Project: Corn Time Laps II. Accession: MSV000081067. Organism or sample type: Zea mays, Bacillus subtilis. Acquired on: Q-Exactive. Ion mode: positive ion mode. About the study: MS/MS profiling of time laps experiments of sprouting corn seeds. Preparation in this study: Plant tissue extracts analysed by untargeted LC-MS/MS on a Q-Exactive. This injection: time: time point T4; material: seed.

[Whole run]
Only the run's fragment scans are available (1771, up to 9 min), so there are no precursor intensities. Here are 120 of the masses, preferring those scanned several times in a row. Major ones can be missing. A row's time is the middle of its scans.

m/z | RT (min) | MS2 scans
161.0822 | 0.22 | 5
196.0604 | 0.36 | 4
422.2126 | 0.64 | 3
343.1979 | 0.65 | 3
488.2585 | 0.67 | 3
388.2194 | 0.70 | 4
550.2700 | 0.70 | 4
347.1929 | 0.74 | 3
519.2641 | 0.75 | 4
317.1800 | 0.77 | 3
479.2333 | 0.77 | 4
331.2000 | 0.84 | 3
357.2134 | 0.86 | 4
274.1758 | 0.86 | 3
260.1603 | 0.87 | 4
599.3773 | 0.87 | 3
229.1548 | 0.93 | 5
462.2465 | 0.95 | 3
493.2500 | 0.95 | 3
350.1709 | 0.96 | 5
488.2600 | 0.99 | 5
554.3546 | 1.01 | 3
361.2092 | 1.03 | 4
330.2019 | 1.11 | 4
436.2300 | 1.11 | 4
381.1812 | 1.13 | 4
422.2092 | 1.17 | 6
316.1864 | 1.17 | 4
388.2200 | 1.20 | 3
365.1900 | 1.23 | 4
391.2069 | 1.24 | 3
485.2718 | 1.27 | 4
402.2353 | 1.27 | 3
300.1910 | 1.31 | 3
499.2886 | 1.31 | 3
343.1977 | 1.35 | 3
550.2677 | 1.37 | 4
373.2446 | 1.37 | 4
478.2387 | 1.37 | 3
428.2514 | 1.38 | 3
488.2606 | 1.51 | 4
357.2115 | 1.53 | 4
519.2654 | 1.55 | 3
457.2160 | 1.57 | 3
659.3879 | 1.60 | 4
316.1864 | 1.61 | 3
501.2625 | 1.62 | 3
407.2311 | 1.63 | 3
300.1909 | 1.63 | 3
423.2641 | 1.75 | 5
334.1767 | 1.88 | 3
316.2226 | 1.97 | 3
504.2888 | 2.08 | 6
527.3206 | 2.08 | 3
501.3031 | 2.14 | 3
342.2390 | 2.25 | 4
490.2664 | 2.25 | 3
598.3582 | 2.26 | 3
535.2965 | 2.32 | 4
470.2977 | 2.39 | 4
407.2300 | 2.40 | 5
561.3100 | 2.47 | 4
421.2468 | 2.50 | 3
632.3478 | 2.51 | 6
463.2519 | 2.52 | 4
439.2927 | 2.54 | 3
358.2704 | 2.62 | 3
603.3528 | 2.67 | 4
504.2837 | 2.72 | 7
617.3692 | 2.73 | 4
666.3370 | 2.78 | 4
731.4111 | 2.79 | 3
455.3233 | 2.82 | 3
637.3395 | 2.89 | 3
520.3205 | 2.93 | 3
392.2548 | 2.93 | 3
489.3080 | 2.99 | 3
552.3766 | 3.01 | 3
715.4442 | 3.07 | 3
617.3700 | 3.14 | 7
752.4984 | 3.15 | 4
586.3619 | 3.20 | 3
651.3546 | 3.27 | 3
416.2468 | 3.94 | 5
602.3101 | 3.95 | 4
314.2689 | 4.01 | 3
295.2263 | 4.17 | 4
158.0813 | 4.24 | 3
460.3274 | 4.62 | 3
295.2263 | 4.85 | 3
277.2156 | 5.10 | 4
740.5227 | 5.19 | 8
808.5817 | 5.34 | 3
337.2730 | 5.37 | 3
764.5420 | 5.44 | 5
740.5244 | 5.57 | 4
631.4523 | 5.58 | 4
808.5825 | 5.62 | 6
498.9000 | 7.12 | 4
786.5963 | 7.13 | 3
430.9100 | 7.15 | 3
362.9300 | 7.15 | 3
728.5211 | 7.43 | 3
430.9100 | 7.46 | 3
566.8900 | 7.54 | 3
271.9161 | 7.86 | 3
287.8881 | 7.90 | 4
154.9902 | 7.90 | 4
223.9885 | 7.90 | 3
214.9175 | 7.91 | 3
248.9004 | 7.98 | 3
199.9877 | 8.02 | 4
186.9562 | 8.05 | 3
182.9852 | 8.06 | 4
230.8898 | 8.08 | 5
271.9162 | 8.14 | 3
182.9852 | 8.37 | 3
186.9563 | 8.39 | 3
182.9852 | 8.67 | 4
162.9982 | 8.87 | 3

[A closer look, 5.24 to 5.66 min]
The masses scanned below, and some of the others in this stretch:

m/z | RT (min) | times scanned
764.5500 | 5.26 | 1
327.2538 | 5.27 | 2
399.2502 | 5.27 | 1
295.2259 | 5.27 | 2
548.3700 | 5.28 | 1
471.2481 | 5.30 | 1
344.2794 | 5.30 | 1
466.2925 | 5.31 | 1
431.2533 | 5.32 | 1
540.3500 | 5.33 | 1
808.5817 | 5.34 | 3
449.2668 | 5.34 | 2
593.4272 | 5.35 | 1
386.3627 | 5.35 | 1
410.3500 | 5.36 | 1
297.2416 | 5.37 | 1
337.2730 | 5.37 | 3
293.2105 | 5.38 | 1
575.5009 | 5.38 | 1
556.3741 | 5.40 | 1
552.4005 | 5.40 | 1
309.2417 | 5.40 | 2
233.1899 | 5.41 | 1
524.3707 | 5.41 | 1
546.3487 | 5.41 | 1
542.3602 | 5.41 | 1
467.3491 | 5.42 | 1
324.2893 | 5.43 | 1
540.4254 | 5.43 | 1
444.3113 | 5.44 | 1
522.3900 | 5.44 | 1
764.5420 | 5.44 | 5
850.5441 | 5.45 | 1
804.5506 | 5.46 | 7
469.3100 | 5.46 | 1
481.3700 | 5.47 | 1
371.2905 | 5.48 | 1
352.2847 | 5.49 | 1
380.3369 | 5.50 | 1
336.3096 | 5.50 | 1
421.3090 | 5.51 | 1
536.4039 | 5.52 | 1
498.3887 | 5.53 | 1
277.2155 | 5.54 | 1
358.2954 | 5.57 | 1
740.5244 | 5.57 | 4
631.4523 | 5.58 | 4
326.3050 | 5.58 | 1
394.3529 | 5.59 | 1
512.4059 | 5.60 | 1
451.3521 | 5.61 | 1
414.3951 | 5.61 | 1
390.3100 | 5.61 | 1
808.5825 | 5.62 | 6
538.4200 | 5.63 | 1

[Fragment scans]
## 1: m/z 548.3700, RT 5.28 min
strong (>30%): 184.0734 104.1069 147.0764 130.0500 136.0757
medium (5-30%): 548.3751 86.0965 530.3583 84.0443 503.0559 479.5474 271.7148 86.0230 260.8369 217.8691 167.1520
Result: Likely the lipid LPC 20:2 (C28H54NO7P, [M+H]+).
Peak assignments:
- 84.0443: C4H6NO+
- 86.0230: C3H4NO2+
- 86.0965: C5H12N+
- 104.1069: C5H14NO+
- 130.0500: C5H8NO3+
- 136.0757: C8H10NO+
- 184.0734: C5H15NO4P+
- 530.3583: C28H53NO6P+
- 548.3751: precursor

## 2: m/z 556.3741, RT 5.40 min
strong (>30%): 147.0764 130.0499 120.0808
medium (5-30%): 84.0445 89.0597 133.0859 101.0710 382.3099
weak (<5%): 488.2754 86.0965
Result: Tentative composition C32H50N3O5+.
Possible structures for C32H49N3O5 [M+H]+ (probability):
- CCCCCC=CCC=CCCCCCCCC(=O)NC(Cc1ccccc1)C(=O)NC(CCC(N)=O)C(=O)O (in silico), p=9%
- CCCCCC=CCC=CCCCCCCCC(=O)NC(CCC(N)=O)C(=O)NC(Cc1ccccc1)C(=O)O (in silico), p=5%
- not listed, p=86%
Peak assignments:
- 84.0445: C4H6NO+
- 86.0965: C5H12N+
- 101.0710: C4H9N2O+
- 120.0808: C8H10N+
- 130.0499: C5H8NO3+
- 147.0764: C5H11N2O3+
- 382.3099: C26H40NO+

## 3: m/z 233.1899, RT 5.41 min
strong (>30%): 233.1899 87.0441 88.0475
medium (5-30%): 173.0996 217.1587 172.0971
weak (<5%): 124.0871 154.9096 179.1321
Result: Formula: undetermined. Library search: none.

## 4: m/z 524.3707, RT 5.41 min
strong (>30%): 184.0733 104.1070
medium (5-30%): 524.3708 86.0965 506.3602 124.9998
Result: LPC 18:0, C26H54NO7P, [M+H]+; lysophosphatidylcholine by its class-specific fragments.
Peak assignments:
- 86.0965: C5H12N+
- 104.1070: C5H14NO+
- 124.9998: C2H6O4P+
- 184.0733: C5H15NO4P+
- 506.3602: C26H53NO6P+
- 524.3708: precursor

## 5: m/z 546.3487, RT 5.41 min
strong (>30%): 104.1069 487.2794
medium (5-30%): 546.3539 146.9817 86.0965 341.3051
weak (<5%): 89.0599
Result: Appears at about the same time as scan 4, and the two masses fit one molecule, C26H54NO7P, as [M+H]+ there and [M+Na]+ here. Likely the lipid LPC 18:0 (C26H54NO7P, [M+Na]+). Another ion of the same compound would help confirm this.
Peak assignments:
- 86.0965: C5H12N+
- 104.1069: C5H14NO+
- 146.9817: C2H5NaO4P+
- 341.3051: C21H41O3+
- 487.2794: C23H45NaO7P+
- 546.3539: precursor

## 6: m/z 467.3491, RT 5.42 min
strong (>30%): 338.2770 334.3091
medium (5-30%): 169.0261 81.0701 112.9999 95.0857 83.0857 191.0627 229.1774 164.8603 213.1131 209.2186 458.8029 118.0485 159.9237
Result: Tentative composition C26H47N2O5+. A better scan would help confirm this.

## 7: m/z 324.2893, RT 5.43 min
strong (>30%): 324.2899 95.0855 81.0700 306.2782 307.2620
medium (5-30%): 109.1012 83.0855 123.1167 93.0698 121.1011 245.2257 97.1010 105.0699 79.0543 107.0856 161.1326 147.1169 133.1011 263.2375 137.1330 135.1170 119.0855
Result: Ion C20H38NO2+, likely [M+H]+ of C20H37NO2; structure open.
Peak assignments:
- 79.0543: C6H7+
- 81.0700: C6H9+
- 83.0855: C6H11+
- 93.0698: C7H9+
- 95.0855: C7H11+
- 97.1010: C7H13+
- 105.0699: C8H9+
- 107.0856: C8H11+
- 109.1012: C8H13+
- 119.0855: C9H11+
- 121.1011: C9H13+
- 123.1167: C9H15+
- 133.1011: C10H13+
- 135.1170: C10H15+
- 137.1330: C10H17+
- 147.1169: C11H15+
- 161.1326: C12H17+
- 245.2257: C18H29+
- 263.2375: C18H31O+
- 306.2782: C20H36NO+
- 307.2620: C20H35O2+
- 324.2899: precursor

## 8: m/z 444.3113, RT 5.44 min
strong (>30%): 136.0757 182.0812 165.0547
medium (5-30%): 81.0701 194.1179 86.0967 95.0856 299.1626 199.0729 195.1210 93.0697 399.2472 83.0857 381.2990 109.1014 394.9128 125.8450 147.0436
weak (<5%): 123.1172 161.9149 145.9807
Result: Tentatively the lipid FA 18:2 amide of tyrosine (C27H41NO4, [M+H]+).
Peak assignments:
- 81.0701: C6H9+
- 83.0857: C6H11+
- 86.0967: C5H12N+
- 93.0697: C7H9+
- 95.0856: C7H11+
- 109.1014: C8H13+
- 123.1172: C9H15+
- 136.0757: C8H10NO+
- 147.0436: C9H7O2+
- 165.0547: C9H9O3+
- 182.0812: C9H12NO3+
- 194.1179: C11H16NO2+
- 299.1626: C19H23O3+

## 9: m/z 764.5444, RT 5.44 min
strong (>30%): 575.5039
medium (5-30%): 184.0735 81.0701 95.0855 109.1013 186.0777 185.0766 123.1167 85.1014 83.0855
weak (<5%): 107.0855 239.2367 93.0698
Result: Tentative composition C40H79NO10P+. Likely class: Glycerophospholipids.
Peak assignments:
- 81.0701: C6H9+
- 83.0855: C6H11+
- 85.1014: C6H13+
- 93.0698: C7H9+
- 95.0855: C7H11+
- 107.0855: C8H11+
- 109.1013: C8H13+
- 123.1167: C9H15+
- 184.0735: C5H15NO4P+
- 239.2367: C16H31O+
- 575.5039: C37H67O4+

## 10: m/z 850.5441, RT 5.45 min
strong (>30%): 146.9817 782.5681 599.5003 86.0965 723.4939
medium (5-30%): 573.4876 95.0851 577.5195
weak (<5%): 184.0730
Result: The ion is C43H81NO13P+. A better scan would help confirm this.

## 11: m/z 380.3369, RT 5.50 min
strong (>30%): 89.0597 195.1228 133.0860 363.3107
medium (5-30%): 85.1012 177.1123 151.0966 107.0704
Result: [M+NH4]+ of C20H42O5; probably 3,6,9,12-Tetraoxatetracosan-1-ol, CCCCCCCCCCCCOCCOCCOCCOCCO or a near isomer. Likely class: Organooxygen compounds.
Peak assignments:
- 85.1012: C6H13+
- 107.0704: C4H11O3+
- 151.0966: C6H15O4+
- 195.1228: C8H19O5+
- 363.3107: C20H43O5+

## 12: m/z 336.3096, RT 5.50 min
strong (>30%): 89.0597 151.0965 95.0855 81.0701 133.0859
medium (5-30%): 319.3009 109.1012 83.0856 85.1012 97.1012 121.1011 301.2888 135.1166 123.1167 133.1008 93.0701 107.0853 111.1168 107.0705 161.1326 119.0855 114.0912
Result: [M+NH4]+ of C18H38O4; probably Triethylene Glycol Monododecyl Ether, CCCCCCCCCCCCOCCOCCOCCO or a near isomer. Likely class: Organooxygen compounds.
Peak assignments:
- 81.0701: C6H9+
- 83.0856: C6H11+
- 85.1012: C6H13+
- 93.0701: C7H9+
- 95.0855: C7H11+
- 97.1012: C7H13+
- 107.0705: C4H11O3+
- 107.0853: C8H11+
- 109.1012: C8H13+
- 111.1168: C8H15+
- 119.0855: C9H11+
- 121.1011: C9H13+
- 123.1167: C9H15+
- 133.1008: C10H13+
- 135.1166: C10H15+
- 151.0965: C6H15O4+
- 161.1326: C12H17+

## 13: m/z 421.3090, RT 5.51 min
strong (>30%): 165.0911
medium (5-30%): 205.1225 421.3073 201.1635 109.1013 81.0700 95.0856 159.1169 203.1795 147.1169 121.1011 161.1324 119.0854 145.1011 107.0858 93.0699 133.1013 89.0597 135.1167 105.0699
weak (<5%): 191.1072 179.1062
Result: Tentative composition C29H41O2+.
Possible structures (probability):
- CC(C)=CCCC(C)=CC=CC(C)=CC=CC1(C)CCc2c(C)c(O)c(C)c(C)c2O1 as [M+H]+, p=19%
- COc1cc(C)c(OC)c(CC=C(C)CC(O)C=C(C)CCC=C(C)C(O)CC=C(C)C)c1 as [M+H-2H2O]+ (in silico), p=5%
- CC(=CCCC(C)=CCCC1(C)CCc2c(C)c(O)c(C)c(C)c2O1)CCC=C(CO)CO as [M+H-2H2O]+, p=3%
- not listed, p=73%
Peak assignments:
- 81.0700: C6H9+
- 93.0699: C7H9+
- 95.0856: C7H11+
- 105.0699: C8H9+
- 107.0858: C8H11+
- 109.1013: C8H13+
- 119.0854: C9H11+
- 121.1011: C9H13+
- 133.1013: C10H13+
- 135.1167: C10H15+
- 145.1011: C11H13+
- 147.1169: C11H15+
- 159.1169: C12H15+
- 161.1324: C12H17+
- 165.0911: C10H13O2+
- 179.1062: C11H15O2+
- 191.1072: C12H15O2+
- 201.1635: C15H21+
- 203.1795: C15H23+
- 205.1225: C13H17O2+
- 421.3073: precursor

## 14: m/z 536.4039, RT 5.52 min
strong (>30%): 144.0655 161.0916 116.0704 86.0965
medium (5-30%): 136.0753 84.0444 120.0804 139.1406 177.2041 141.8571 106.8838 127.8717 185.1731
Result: Tentative composition C30H54N3O5+. Likely class: Carboxylic acids and derivatives.
Peak assignments:
- 84.0444: C4H6NO+
- 86.0965: C5H12N+
- 116.0704: C5H10NO2+
- 120.0804: C8H10N+
- 136.0753: C8H10NO+
- 144.0655: C6H10NO3+
- 161.0916: C6H13N2O3+

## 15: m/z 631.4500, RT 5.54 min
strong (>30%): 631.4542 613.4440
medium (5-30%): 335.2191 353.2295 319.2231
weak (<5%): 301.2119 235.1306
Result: Ion C36H64NaO7+, likely [M+Na]+ of C36H64O7; structure open. Likely class: Fatty Acyls.
Peak assignments:
- 235.1306: C12H20NaO3+
- 319.2231: C18H32NaO3+
- 335.2191: C18H32NaO4+
- 353.2295: C18H34NaO5+
- 613.4440: C36H62NaO6+
- 631.4542: precursor

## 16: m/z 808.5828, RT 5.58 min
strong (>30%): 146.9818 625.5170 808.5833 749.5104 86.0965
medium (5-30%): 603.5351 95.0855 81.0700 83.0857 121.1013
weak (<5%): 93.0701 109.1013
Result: Ion C44H84NNaO8P+, likely [M+Na]+ of C44H84NO8P; structure open. Likely class: Glycerophospholipids.
Peak assignments:
- 81.0700: C6H9+
- 83.0857: C6H11+
- 86.0965: C5H12N+
- 93.0701: C7H9+
- 95.0855: C7H11+
- 109.1013: C8H13+
- 121.1013: C9H13+
- 146.9818: C2H5NaO4P+
- 749.5104: C41H75NaO8P+
- 808.5833: precursor

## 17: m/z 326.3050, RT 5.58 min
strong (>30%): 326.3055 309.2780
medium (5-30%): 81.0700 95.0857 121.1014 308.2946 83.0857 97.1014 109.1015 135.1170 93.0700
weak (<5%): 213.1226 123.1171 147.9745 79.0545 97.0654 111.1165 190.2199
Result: Tentatively the lipid NAE 18:1 (C20H39NO2, [M+H]+).
Peak assignments:
- 79.0545: C6H7+
- 81.0700: C6H9+
- 83.0857: C6H11+
- 93.0700: C7H9+
- 95.0857: C7H11+
- 97.0654: C6H9O+
- 97.1014: C7H13+
- 109.1015: C8H13+
- 111.1165: C8H15+
- 121.1014: C9H13+
- 123.1171: C9H15+
- 135.1170: C10H15+
- 308.2946: C20H38NO+
- 309.2780: C20H37O2+
- 326.3055: precursor

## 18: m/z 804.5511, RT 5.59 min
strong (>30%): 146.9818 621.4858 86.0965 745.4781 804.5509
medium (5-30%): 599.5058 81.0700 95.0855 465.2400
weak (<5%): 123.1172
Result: Tentatively the lipid PC 36:4 (C44H80NO8P, [M+Na]+).
Peak assignments:
- 81.0700: C6H9+
- 86.0965: C5H12N+
- 95.0855: C7H11+
- 123.1172: C9H15+
- 146.9818: C2H5NaO4P+
- 745.4781: C41H71NaO8P+
- 804.5509: precursor

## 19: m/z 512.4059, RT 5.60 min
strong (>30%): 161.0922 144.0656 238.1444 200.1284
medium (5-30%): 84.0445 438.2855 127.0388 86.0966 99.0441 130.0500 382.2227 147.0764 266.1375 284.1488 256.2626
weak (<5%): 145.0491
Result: Low-mass fragments fit 161.0922 C6H13N2O3+, 147.0764 C5H11N2O3+, 144.0656 C6H10NO3+, 130.0500 C5H8NO3+, 86.0966 C5H12N+, 84.0445 C4H6NO+. Possible markers: 86.0966 (leucine or isoleucine immonium), 84.0445 (glutamate or glutamine fragment). Candidate ion formulas, none certain: C28H54N3O5+, score 0.12. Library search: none.

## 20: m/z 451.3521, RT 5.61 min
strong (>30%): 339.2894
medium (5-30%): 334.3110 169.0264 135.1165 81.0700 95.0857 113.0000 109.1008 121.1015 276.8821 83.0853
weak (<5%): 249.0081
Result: Tentative composition C26H47N2O4+.
Peak assignments:
- 81.0700: C6H9+
- 83.0853: C6H11+
- 95.0857: C7H11+
- 109.1008: C8H13+
- 121.1015: C9H13+
- 135.1165: C10H15+
- 334.3110: C22H40NO+
- 339.2894: C21H39O3+

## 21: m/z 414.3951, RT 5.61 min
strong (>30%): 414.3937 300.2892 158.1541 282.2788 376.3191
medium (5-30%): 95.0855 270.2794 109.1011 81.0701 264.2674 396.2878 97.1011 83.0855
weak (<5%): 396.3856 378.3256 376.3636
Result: Ion C25H52NO3+, likely [M+H]+ of C25H51NO3; structure open.
Peak assignments:
- 81.0701: C6H9+
- 83.0855: C6H11+
- 95.0855: C7H11+
- 97.1011: C7H13+
- 109.1011: C8H13+
- 158.1541: C9H20NO+
- 270.2794: C17H36NO+
- 282.2788: C18H36NO+
- 300.2892: C18H38NO2+
- 396.3856: C25H50NO2+
- 414.3937: precursor

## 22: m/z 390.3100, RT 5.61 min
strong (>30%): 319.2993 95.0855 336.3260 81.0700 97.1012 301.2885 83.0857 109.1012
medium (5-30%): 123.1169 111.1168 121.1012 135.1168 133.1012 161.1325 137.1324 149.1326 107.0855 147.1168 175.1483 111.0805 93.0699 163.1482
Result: Low-mass fragments fit 163.1482 C12H19+, 161.1325 C12H17+, 149.1326 C11H17+, 147.1168 C11H15+, 137.1324 C10H17+, 135.1168 C10H15+, 133.1012 C10H13+, 123.1169 C9H15+, 121.1012 C9H13+, 111.1168 C8H15+, 109.1012 C8H13+, 107.0855 C8H11+, 97.1012 C7H13+, 95.0855 C7H11+, 93.0699 C7H9+, 83.0857 C6H11+, 81.0700 C6H9+. Formula: undetermined. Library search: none.

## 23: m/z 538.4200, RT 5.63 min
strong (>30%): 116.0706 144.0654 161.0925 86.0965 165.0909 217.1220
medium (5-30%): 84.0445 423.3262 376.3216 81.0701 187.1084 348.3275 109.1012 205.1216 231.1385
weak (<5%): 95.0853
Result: Low-mass fragments fit 144.0654 C6H10NO3+, 116.0706 C5H10NO2+, 109.1012 C8H13+, 86.0965 C5H12N+, 84.0445 C4H6NO+, 81.0701 C6H9+. Possible markers: 84.0445 (glutamate or glutamine fragment). Candidate ion formulas, none certain: C30H56N3O5+, score 0.19. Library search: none.

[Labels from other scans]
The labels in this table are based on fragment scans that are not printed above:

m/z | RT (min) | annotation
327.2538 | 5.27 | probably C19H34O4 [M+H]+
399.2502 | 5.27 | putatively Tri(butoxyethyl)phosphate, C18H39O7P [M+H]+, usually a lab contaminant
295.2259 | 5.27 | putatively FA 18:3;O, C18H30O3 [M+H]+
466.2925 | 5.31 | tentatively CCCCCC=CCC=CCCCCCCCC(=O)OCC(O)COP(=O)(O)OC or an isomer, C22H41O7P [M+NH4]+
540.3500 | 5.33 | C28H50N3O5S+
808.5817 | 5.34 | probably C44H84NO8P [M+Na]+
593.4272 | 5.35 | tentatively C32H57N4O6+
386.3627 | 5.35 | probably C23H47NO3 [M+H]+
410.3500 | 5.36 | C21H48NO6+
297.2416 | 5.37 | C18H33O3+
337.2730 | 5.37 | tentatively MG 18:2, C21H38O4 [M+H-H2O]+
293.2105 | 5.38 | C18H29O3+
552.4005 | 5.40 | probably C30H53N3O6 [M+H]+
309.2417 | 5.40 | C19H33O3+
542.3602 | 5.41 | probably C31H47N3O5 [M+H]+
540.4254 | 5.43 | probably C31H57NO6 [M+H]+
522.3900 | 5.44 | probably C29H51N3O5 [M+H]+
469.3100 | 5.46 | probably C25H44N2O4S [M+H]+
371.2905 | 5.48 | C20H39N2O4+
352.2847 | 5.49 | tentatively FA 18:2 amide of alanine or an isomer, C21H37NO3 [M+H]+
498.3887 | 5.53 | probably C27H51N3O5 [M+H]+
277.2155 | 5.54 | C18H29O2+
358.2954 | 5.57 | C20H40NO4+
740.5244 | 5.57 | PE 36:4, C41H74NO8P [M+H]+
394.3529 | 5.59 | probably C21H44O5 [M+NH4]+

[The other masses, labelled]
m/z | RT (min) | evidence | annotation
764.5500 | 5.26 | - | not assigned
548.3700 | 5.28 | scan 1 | likely LPC 20:2, C28H54NO7P [M+H]+
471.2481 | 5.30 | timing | probably [M+Na]+ of the molecule that gives 466.2925 (tentatively CCCCCC=CCC=CCCCCCCCC(=O)OCC(O)COP(=O)(O)OC or an isomer)
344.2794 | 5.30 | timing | probably [M+NH4]+ of the molecule that gives 327.2538 (C19H34O4)
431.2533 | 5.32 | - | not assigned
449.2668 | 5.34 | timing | probably [M+H]+ of the molecule that gives 466.2925 (tentatively CCCCCC=CCC=CCCCCCCCC(=O)OCC(O)COP(=O)(O)OC or an isomer)
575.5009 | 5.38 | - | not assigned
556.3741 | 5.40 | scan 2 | tentatively C32H50N3O5+
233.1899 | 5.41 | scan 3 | not assigned
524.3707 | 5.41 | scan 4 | LPC 18:0, C26H54NO7P [M+H]+
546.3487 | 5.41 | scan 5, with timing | probably [M+Na]+ of the molecule that gives 524.3707 (LPC 18:0)
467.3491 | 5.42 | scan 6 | tentatively C26H47N2O5+
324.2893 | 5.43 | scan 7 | probably C20H37NO2 [M+H]+
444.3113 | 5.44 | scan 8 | tentatively FA 18:2 amide of tyrosine, C27H41NO4 [M+H]+
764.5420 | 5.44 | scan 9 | tentatively C40H79NO10P+
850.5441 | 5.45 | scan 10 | probably C43H81NO13P+
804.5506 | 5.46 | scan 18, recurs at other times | tentatively PC 36:4, C44H80NO8P [M+Na]+ (perhaps background, or a peak's tail)
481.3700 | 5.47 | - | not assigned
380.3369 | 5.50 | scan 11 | likely 3,6,9,12-Tetraoxatetracosan-1-ol or an isomer, C20H42O5 [M+NH4]+, usually a lab contaminant
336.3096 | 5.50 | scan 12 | likely Triethylene Glycol Monododecyl Ether or an isomer, C18H38O4 [M+NH4]+, usually a lab contaminant
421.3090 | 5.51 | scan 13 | tentatively C29H41O2+
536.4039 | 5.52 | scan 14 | tentatively C30H54N3O5+
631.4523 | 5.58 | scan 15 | probably C36H64O7 [M+Na]+
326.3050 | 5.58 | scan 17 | tentatively NAE 18:1, C20H39NO2 [M+H]+
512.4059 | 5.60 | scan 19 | not assigned
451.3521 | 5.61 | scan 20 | tentatively C26H47N2O4+
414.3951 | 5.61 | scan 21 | probably C25H51NO3 [M+H]+
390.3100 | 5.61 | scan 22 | not assigned
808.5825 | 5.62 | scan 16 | probably C44H84NO8P [M+Na]+
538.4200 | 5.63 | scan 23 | not assigned

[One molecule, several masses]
- At 5.27 min, 2 masses probably come from one molecule, C19H34O4: 327.2538 [M+H]+ and 344.2794 [M+NH4]+.
- At 5.31 min, 3 masses probably come from one molecule, tentatively CCCCCC=CCC=CCCCCCCCC(=O)OCC(O)COP(=O)(O)OC or an isomer (C22H41O7P): 466.2925 [M+NH4]+, 449.2668 [M+H]+ and 471.2481 [M+Na]+.
- At 5.41 min, 2 masses probably come from one molecule, LPC 18:0 (C26H54NO7P): 524.3707 [M+H]+ and 546.3487 [M+Na]+.